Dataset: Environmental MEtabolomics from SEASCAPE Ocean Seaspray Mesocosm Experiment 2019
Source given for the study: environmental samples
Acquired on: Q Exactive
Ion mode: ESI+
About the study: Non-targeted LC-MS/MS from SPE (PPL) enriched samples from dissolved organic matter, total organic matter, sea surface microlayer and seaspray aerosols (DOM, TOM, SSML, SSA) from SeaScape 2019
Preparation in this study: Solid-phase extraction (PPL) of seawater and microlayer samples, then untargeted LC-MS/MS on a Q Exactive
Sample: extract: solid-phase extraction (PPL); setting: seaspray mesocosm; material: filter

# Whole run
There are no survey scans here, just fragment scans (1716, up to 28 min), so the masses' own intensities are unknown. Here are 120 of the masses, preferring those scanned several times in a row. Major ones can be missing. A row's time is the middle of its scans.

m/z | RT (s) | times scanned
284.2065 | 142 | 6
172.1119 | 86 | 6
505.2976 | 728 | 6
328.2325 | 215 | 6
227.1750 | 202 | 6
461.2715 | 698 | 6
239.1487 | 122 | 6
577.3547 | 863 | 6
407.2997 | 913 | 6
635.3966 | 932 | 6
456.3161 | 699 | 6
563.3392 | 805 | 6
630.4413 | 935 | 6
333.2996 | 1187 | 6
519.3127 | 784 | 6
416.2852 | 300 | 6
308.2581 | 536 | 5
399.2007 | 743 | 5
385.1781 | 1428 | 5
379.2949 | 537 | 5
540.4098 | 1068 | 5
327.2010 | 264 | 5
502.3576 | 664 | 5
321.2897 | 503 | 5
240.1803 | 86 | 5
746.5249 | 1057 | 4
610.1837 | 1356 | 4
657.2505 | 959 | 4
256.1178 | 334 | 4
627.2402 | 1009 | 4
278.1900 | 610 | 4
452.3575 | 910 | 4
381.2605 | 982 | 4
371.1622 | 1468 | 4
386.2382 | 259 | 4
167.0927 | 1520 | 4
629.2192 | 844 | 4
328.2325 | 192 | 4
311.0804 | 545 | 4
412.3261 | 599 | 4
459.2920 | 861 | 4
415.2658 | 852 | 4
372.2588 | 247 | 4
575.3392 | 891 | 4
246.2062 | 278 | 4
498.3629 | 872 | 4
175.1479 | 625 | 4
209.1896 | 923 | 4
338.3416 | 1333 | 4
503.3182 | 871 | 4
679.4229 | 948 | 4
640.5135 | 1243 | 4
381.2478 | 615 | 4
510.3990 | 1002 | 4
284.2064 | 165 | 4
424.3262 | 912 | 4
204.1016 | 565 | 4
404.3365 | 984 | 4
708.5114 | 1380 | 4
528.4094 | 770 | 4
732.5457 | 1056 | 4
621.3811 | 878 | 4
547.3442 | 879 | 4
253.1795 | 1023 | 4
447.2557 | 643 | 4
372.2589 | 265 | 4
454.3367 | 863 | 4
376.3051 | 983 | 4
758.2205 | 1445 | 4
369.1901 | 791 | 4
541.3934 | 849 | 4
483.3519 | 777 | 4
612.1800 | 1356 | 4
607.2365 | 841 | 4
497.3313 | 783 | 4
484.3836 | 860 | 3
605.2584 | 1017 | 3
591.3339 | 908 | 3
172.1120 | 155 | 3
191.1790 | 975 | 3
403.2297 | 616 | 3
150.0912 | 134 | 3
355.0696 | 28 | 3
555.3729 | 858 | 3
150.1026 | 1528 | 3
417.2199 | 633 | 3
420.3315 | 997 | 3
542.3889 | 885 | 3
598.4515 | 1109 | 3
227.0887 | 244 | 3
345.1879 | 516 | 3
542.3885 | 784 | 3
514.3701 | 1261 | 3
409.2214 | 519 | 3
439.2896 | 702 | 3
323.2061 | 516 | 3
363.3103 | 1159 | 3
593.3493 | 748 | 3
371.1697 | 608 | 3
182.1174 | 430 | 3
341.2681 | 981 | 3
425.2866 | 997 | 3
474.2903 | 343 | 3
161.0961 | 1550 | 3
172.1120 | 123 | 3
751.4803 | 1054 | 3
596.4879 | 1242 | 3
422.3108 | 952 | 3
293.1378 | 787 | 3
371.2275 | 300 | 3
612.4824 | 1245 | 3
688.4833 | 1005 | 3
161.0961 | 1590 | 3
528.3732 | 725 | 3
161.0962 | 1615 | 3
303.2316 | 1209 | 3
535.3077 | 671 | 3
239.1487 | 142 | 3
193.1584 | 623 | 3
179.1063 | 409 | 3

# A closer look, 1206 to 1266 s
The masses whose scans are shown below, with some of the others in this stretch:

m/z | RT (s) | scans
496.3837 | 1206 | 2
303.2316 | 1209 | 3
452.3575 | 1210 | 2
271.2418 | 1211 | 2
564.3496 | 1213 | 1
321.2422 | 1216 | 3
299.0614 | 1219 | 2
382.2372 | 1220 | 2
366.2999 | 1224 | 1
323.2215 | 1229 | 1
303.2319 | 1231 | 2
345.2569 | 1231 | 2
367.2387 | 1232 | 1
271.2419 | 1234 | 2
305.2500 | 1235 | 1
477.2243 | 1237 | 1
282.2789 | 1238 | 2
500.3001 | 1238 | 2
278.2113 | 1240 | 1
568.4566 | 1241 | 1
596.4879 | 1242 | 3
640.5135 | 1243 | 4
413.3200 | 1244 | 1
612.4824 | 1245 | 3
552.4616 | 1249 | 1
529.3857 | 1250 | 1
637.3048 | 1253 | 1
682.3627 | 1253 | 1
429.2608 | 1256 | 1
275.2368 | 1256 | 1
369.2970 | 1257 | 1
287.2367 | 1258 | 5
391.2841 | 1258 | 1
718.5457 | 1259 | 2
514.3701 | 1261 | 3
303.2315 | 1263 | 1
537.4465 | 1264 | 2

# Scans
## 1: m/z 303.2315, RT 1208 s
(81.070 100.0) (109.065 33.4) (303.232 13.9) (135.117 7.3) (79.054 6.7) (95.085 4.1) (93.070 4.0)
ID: Ion formula C20H31O2+; adduct and structure open.
Annotated peaks: 303.232 C20H31O2+ (precursor); 135.117 C10H15+; 109.065 C7H9O+; 95.085 C7H11+; 93.070 C7H9+; 81.070 C6H9+; 79.054 C6H7+

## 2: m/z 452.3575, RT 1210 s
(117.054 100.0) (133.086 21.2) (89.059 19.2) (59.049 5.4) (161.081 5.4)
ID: Tentatively CCCCCCCCCCCCOCCOCCOCCOCCOCC(=O)OC or a related isomer (C23H46O7, [M+NH4]+).
Annotated peaks: 161.081 C7H13O4+; 133.086 C6H13O3+; 117.054 C5H9O3+; 89.059 C4H9O2+; 59.049 C3H7O+

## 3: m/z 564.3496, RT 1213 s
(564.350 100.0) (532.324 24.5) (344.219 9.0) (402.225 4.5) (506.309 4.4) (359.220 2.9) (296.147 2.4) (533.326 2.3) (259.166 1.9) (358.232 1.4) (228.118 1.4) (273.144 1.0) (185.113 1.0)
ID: Likely formula C29H51NO8 ([M+Na]+, ion C29H51NNaO8+).
Annotated peaks: 564.350 C29H51NNaO8+ (precursor); 532.324 C28H47NNaO7+; 402.225 C21H33NNaO5+; 359.220 C20H32NaO4+; 344.219 C19H31NNaO3+; 296.147 C13H23NNaO5+; 259.166 C15H24NaO2+

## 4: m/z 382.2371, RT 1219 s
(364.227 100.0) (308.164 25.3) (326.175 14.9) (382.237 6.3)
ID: Likely formula C24H31NO3 ([M+H]+, ion C24H32NO3+).
Chance of each structure for C24H31NO3 [M+H]+: CC(C)=CC1CC(C)C2CCC(C)c3c2c1c(C)c1nc(CCC(=O)O)oc31 25%; not listed 75%
Annotated peaks: 382.237 C24H32NO3+ (precursor); 364.227 C24H30NO2+; 326.175 C20H24NO3+; 308.164 C20H22NO2+

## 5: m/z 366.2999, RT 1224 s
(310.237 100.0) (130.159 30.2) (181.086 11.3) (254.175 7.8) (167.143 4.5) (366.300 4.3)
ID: Likely formula C22H39NO3 ([M+H]+, ion C22H40NO3+).
Annotated peaks: 366.300 C22H40NO3+ (precursor); 310.237 C18H32NO3+; 254.175 C14H24NO3+; 181.086 C10H13O3+; 167.143 C11H19O+; 130.159 C8H20N+

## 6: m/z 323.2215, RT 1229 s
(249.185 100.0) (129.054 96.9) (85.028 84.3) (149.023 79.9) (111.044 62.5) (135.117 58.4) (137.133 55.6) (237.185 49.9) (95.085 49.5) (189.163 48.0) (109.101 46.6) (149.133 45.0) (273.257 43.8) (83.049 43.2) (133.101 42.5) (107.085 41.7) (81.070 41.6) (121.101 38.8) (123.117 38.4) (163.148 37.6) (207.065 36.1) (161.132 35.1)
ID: Best ion formula, uncertain: C19H31O4+.
Annotated peaks: 249.185 C16H25O2+; 237.185 C15H25O2+; 189.163 C14H21+; 163.148 C12H19+; 161.132 C12H17+; 149.133 C11H17+; 149.023 C8H5O3+; 137.133 C10H17+; 135.117 C10H15+; 133.101 C10H13+; 129.054 C6H9O3+; 123.117 C9H15+; 121.101 C9H13+; 111.044 C6H7O2+; 109.101 C8H13+; 107.085 C8H11+; 95.085 C7H11+; 85.028 C4H5O2+; 83.049 C5H7O+; 81.070 C6H9+

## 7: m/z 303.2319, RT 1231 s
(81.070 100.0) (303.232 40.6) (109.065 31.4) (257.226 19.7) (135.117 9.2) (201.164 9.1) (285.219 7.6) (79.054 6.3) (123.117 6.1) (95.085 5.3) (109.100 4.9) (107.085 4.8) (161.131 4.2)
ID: Ion formula C20H31O2+; adduct and structure open.
Annotated peaks: 303.232 C20H31O2+ (precursor); 257.226 C19H29+; 201.164 C15H21+; 135.117 C10H15+; 123.117 C9H15+; 109.100 C8H13+; 109.065 C7H9O+; 107.085 C8H11+; 95.085 C7H11+; 81.070 C6H9+; 79.054 C6H7+

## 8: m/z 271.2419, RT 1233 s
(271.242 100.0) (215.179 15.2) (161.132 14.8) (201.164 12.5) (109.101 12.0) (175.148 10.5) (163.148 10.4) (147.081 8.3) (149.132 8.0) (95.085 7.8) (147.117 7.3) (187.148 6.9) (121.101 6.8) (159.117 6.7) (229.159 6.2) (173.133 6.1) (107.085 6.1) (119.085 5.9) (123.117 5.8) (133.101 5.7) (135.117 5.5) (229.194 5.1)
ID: Ion formula C20H31+; adduct and structure open.
Annotated peaks: 271.242 C20H31+ (precursor); 229.194 C17H25+; 215.179 C16H23+; 201.164 C15H21+; 187.148 C14H19+; 175.148 C13H19+; 173.133 C13H17+; 163.148 C12H19+; 161.132 C12H17+; 159.117 C12H15+; 149.132 C11H17+; 147.117 C11H15+; 135.117 C10H15+; 133.101 C10H13+; 123.117 C9H15+; 121.101 C9H13+; 119.085 C9H11+; 109.101 C8H13+; 107.085 C8H11+; 95.085 C7H11+

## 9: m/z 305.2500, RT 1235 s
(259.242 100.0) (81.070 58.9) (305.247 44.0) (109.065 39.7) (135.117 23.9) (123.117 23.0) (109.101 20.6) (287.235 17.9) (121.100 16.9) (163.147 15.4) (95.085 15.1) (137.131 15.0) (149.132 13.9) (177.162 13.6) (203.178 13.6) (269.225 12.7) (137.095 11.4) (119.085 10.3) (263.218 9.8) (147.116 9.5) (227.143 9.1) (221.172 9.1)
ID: By mass alone: 95.085 C7H11+, 81.070 C6H9+. Formula: undetermined. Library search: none.

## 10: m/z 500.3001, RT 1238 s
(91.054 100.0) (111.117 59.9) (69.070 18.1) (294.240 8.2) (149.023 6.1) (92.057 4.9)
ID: Likely formula C29H38O6 ([M+NH4]+, ion C29H42NO6+). Likely class: Benzene and substituted derivatives.
Annotated peaks: 149.023 C8H5O3+; 111.117 C8H15+; 91.054 C7H7+; 69.070 C5H9+

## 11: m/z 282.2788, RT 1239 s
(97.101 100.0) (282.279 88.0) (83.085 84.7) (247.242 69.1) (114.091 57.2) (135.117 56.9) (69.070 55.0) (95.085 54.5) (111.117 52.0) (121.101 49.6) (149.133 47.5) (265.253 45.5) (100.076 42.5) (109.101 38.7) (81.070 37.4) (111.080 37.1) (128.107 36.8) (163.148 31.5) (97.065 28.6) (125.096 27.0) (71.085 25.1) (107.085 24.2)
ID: Tentatively the lipid FA 18:1 amide (C18H35NO, [M+H]+).
Annotated peaks: 282.279 C18H36NO+ (precursor); 265.253 C18H33O+; 247.242 C18H31+; 149.133 C11H17+; 135.117 C10H15+; 128.107 C7H14NO+; 125.096 C8H13O+; 121.101 C9H13+; 114.091 C6H12NO+; 111.117 C8H15+; 111.080 C7H11O+; 109.101 C8H13+; 107.085 C8H11+; 100.076 C5H10NO+; 97.101 C7H13+; 97.065 C6H9O+; 95.085 C7H11+; 83.085 C6H11+; 81.070 C6H9+; 71.085 C5H11+; 69.070 C5H9+

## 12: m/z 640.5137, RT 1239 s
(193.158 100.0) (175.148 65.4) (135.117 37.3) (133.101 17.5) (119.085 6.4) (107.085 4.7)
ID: Candidate ion formulas, none certain: C37H70NO7+, score 0.85. Assuming C37H70NO7+: peaks explained: 193.158 C13H21O+, 175.148 C13H19+, 135.117 C10H15+, 133.101 C10H13+, 119.085 C9H11+, 107.085 C8H11+. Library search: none.

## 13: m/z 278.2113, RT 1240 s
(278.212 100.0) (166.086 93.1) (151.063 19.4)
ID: [M+H]+ of C17H27NO2, probably 2-Ethylhexyl 4-(dimethylamino)benzoate, CCCCC(CC)COC(=O)c1ccc(N(C)C)cc1. Likely class: Benzene and substituted derivatives.
Chance of each structure for C17H27NO2 [M+H]+: 2-Ethylhexyl 4-(dimethylamino)benzoate, CCCCC(CC)COC(=O)c1ccc(N(C)C)cc1 80%; octyl 4-(dimethylamino)benzoate, CCCCCCCCOC(=O)c1ccc(N(C)C)cc1 11%; not listed 9%
Annotated peaks: 278.212 C17H28NO2+ (precursor); 166.086 C9H12NO2+; 151.063 C8H9NO2+•

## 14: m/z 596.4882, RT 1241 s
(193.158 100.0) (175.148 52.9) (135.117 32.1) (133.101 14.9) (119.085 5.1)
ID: Likely formula C35H62O6 ([M+NH4]+, ion C35H66NO6+).
Annotated peaks: 193.158 C13H21O+; 175.148 C13H19+; 135.117 C10H15+; 133.101 C10H13+; 119.085 C9H11+

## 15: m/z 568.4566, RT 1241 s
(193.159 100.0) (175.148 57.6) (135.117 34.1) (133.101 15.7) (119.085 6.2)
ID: Ion formula C33H62NO6+; adduct and structure open.
Annotated peaks: 193.159 C13H21O+; 175.148 C13H19+; 135.117 C10H15+; 133.101 C10H13+; 119.085 C9H11+

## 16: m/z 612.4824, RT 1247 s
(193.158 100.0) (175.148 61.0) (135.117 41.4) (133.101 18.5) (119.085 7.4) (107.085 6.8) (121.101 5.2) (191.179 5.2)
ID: Best ion formula, uncertain: C35H66NO7+.
Annotated peaks: 193.158 C13H21O+; 191.179 C14H23+; 175.148 C13H19+; 135.117 C10H15+; 133.101 C10H13+; 121.101 C9H13+; 119.085 C9H11+; 107.085 C8H11+

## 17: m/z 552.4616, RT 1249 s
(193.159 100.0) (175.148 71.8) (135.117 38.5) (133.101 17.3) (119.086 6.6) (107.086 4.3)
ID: Best ion formula, uncertain: C33H62NO5+.
Annotated peaks: 193.159 C13H21O+; 175.148 C13H19+; 135.117 C10H15+; 133.101 C10H13+; 119.086 C9H11+; 107.086 C8H11+

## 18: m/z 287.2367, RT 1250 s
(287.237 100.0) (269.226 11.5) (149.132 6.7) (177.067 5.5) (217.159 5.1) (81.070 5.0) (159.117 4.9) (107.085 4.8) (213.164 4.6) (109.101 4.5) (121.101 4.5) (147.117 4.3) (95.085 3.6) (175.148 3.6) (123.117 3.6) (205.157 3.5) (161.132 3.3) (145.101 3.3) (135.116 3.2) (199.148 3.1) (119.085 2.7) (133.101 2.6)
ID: Ion formula C20H31O+; adduct and structure open.
Annotated peaks: 287.237 C20H31O+ (precursor); 269.226 C20H29+; 213.164 C16H21+; 205.157 C14H21O+; 199.148 C15H19+; 175.148 C13H19+; 161.132 C12H17+; 159.117 C12H15+; 149.132 C11H17+; 147.117 C11H15+; 145.101 C11H13+; 135.116 C10H15+; 133.101 C10H13+; 123.117 C9H15+; 121.101 C9H13+; 119.085 C9H11+; 109.101 C8H13+; 107.085 C8H11+; 95.085 C7H11+; 81.070 C6H9+

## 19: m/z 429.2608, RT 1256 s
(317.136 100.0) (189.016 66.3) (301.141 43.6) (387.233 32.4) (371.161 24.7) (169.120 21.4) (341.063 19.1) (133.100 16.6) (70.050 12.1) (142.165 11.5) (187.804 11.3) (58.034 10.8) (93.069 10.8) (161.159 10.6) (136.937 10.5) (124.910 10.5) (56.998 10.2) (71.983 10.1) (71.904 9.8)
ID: Best ion formula, uncertain: C24H38NaO5+. This scan alone may not settle the call.
Annotated peaks: 317.136 C16H22NaO5+; 301.141 C16H22NaO4+; 189.016 C8H6NaO4+; 169.120 C8H18NaO2+; 133.100 C10H13+; 93.069 C7H9+

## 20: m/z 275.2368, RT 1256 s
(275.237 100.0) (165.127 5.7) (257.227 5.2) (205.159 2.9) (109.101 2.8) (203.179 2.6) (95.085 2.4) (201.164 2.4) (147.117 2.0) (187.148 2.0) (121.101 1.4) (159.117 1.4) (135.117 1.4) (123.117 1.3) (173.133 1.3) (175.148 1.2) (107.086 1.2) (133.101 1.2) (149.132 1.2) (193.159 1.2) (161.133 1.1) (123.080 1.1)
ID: Ion formula C19H31O+; adduct and structure open.
Annotated peaks: 275.237 C19H31O+ (precursor); 257.227 C19H29+; 205.159 C14H21O+; 203.179 C15H23+; 201.164 C15H21+; 193.159 C13H21O+; 187.148 C14H19+; 175.148 C13H19+; 173.133 C13H17+; 165.127 C11H17O+; 161.133 C12H17+; 159.117 C12H15+; 149.132 C11H17+; 147.117 C11H15+; 135.117 C10H15+; 133.101 C10H13+; 123.117 C9H15+; 123.080 C8H11O+; 121.101 C9H13+; 109.101 C8H13+; 107.086 C8H11+; 95.085 C7H11+

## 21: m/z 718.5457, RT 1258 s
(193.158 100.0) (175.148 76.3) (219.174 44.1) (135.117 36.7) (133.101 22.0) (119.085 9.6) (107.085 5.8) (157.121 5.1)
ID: Candidate ion formulas, none certain: C39H76NO10+, score 0.79. The first would be C39H75NO10 as [M+H]+. Assuming C39H76NO10+: fragment formulas: 219.174 C15H23O+, 193.158 C13H21O+, 175.148 C13H19+, 135.117 C10H15+, 133.101 C10H13+, 119.085 C9H11+, 107.085 C8H11+. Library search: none.

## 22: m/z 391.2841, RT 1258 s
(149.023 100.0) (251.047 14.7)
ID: Likely formula C24H38O4 ([M+H]+, ion C24H39O4+). Likely class: Benzene and substituted derivatives.
Annotated peaks: 149.023 C8H5O3+

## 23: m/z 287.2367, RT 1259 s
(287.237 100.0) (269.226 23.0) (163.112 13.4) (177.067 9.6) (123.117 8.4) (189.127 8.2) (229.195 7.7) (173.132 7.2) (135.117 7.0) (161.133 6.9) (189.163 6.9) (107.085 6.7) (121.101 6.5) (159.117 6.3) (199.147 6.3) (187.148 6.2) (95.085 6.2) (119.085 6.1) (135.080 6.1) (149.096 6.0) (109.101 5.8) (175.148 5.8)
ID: Ion formula C20H31O+; adduct and structure open.
Annotated peaks: 287.237 C20H31O+ (precursor); 269.226 C20H29+; 229.195 C17H25+; 199.147 C15H19+; 189.163 C14H21+; 189.127 C13H17O+; 187.148 C14H19+; 175.148 C13H19+; 173.132 C13H17+; 163.112 C11H15O+; 161.133 C12H17+; 159.117 C12H15+; 149.096 C10H13O+; 135.117 C10H15+; 135.080 C9H11O+; 123.117 C9H15+; 121.101 C9H13+; 119.085 C9H11+; 109.101 C8H13+; 107.085 C8H11+; 95.085 C7H11+

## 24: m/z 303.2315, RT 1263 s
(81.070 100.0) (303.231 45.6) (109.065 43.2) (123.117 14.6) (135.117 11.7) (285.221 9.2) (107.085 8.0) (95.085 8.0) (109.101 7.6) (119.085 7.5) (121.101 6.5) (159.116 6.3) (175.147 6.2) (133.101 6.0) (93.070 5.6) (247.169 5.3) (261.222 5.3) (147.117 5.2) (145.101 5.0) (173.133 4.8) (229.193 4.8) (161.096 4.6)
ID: Ion formula C20H31O2+; adduct and structure open.
Annotated peaks: 303.231 C20H31O2+ (precursor); 285.221 C20H29O+; 247.169 C16H23O2+; 175.147 C13H19+; 173.133 C13H17+; 161.096 C11H13O+; 159.116 C12H15+; 147.117 C11H15+; 145.101 C11H13+; 135.117 C10H15+; 133.101 C10H13+; 123.117 C9H15+; 121.101 C9H13+; 119.085 C9H11+; 109.101 C8H13+; 109.065 C7H9O+; 107.085 C8H11+; 95.085 C7H11+; 93.070 C7H9+; 81.070 C6H9+

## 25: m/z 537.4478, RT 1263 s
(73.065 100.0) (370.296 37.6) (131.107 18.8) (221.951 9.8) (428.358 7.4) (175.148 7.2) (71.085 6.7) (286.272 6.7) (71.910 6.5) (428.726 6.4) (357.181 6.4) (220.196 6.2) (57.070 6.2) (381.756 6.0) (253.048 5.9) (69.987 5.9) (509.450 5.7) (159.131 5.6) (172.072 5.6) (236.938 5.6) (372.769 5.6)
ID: By mass alone: 172.072 C6H10N3O3+, 131.107 C7H15O2+, 73.065 C4H9O+, 71.085 C5H11+, 57.070 C4H9+. Formula: undetermined. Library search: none.

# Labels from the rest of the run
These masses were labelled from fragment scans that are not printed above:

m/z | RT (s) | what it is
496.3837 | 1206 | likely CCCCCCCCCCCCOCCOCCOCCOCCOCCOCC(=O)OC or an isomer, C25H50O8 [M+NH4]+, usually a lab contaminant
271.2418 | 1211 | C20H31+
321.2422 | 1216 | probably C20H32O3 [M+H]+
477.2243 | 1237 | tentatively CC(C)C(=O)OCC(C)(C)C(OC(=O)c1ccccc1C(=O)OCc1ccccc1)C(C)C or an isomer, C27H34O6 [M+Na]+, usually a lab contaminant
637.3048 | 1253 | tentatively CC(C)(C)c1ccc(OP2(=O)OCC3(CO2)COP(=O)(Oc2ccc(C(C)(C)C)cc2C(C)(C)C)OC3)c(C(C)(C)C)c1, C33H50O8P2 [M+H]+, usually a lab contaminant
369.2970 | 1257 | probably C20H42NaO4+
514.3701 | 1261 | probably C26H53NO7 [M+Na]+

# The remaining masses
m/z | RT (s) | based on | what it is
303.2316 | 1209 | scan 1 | C20H31O2+
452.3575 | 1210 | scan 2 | tentatively CCCCCCCCCCCCOCCOCCOCCOCCOCC(=O)OC or an isomer, C23H46O7 [M+NH4]+, usually a lab contaminant
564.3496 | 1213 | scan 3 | probably C29H51NO8 [M+Na]+
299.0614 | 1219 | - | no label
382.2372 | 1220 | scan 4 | probably C24H31NO3 [M+H]+
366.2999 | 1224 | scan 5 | probably C22H39NO3 [M+H]+
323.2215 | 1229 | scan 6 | tentatively C19H31O4+
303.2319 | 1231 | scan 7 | C20H31O2+
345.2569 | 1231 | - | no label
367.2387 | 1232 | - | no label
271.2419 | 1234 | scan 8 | C20H31+
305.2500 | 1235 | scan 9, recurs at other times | no label (perhaps background, or a peak's tail)
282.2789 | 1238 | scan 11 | tentatively FA 18:1 amide, C18H35NO [M+H]+, usually a lab contaminant
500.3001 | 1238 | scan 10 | probably C29H38O6 [M+NH4]+
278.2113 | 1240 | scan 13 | likely 2-Ethylhexyl 4-(dimethylamino)benzoate, C17H27NO2 [M+H]+
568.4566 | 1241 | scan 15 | C33H62NO6+
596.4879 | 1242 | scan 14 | probably C35H62O6 [M+NH4]+
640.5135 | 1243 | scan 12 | no label
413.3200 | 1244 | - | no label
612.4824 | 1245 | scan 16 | tentatively C35H66NO7+
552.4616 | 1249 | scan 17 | tentatively C33H62NO5+
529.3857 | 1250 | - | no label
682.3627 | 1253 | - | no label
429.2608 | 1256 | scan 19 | tentatively C24H38NaO5+
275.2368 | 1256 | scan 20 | C19H31O+
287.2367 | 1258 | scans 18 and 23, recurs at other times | C20H31O+ (perhaps background, or a peak's tail)
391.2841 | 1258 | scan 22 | probably C24H38O4 [M+H]+
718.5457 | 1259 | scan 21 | no label
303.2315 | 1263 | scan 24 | C20H31O2+
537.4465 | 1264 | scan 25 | no label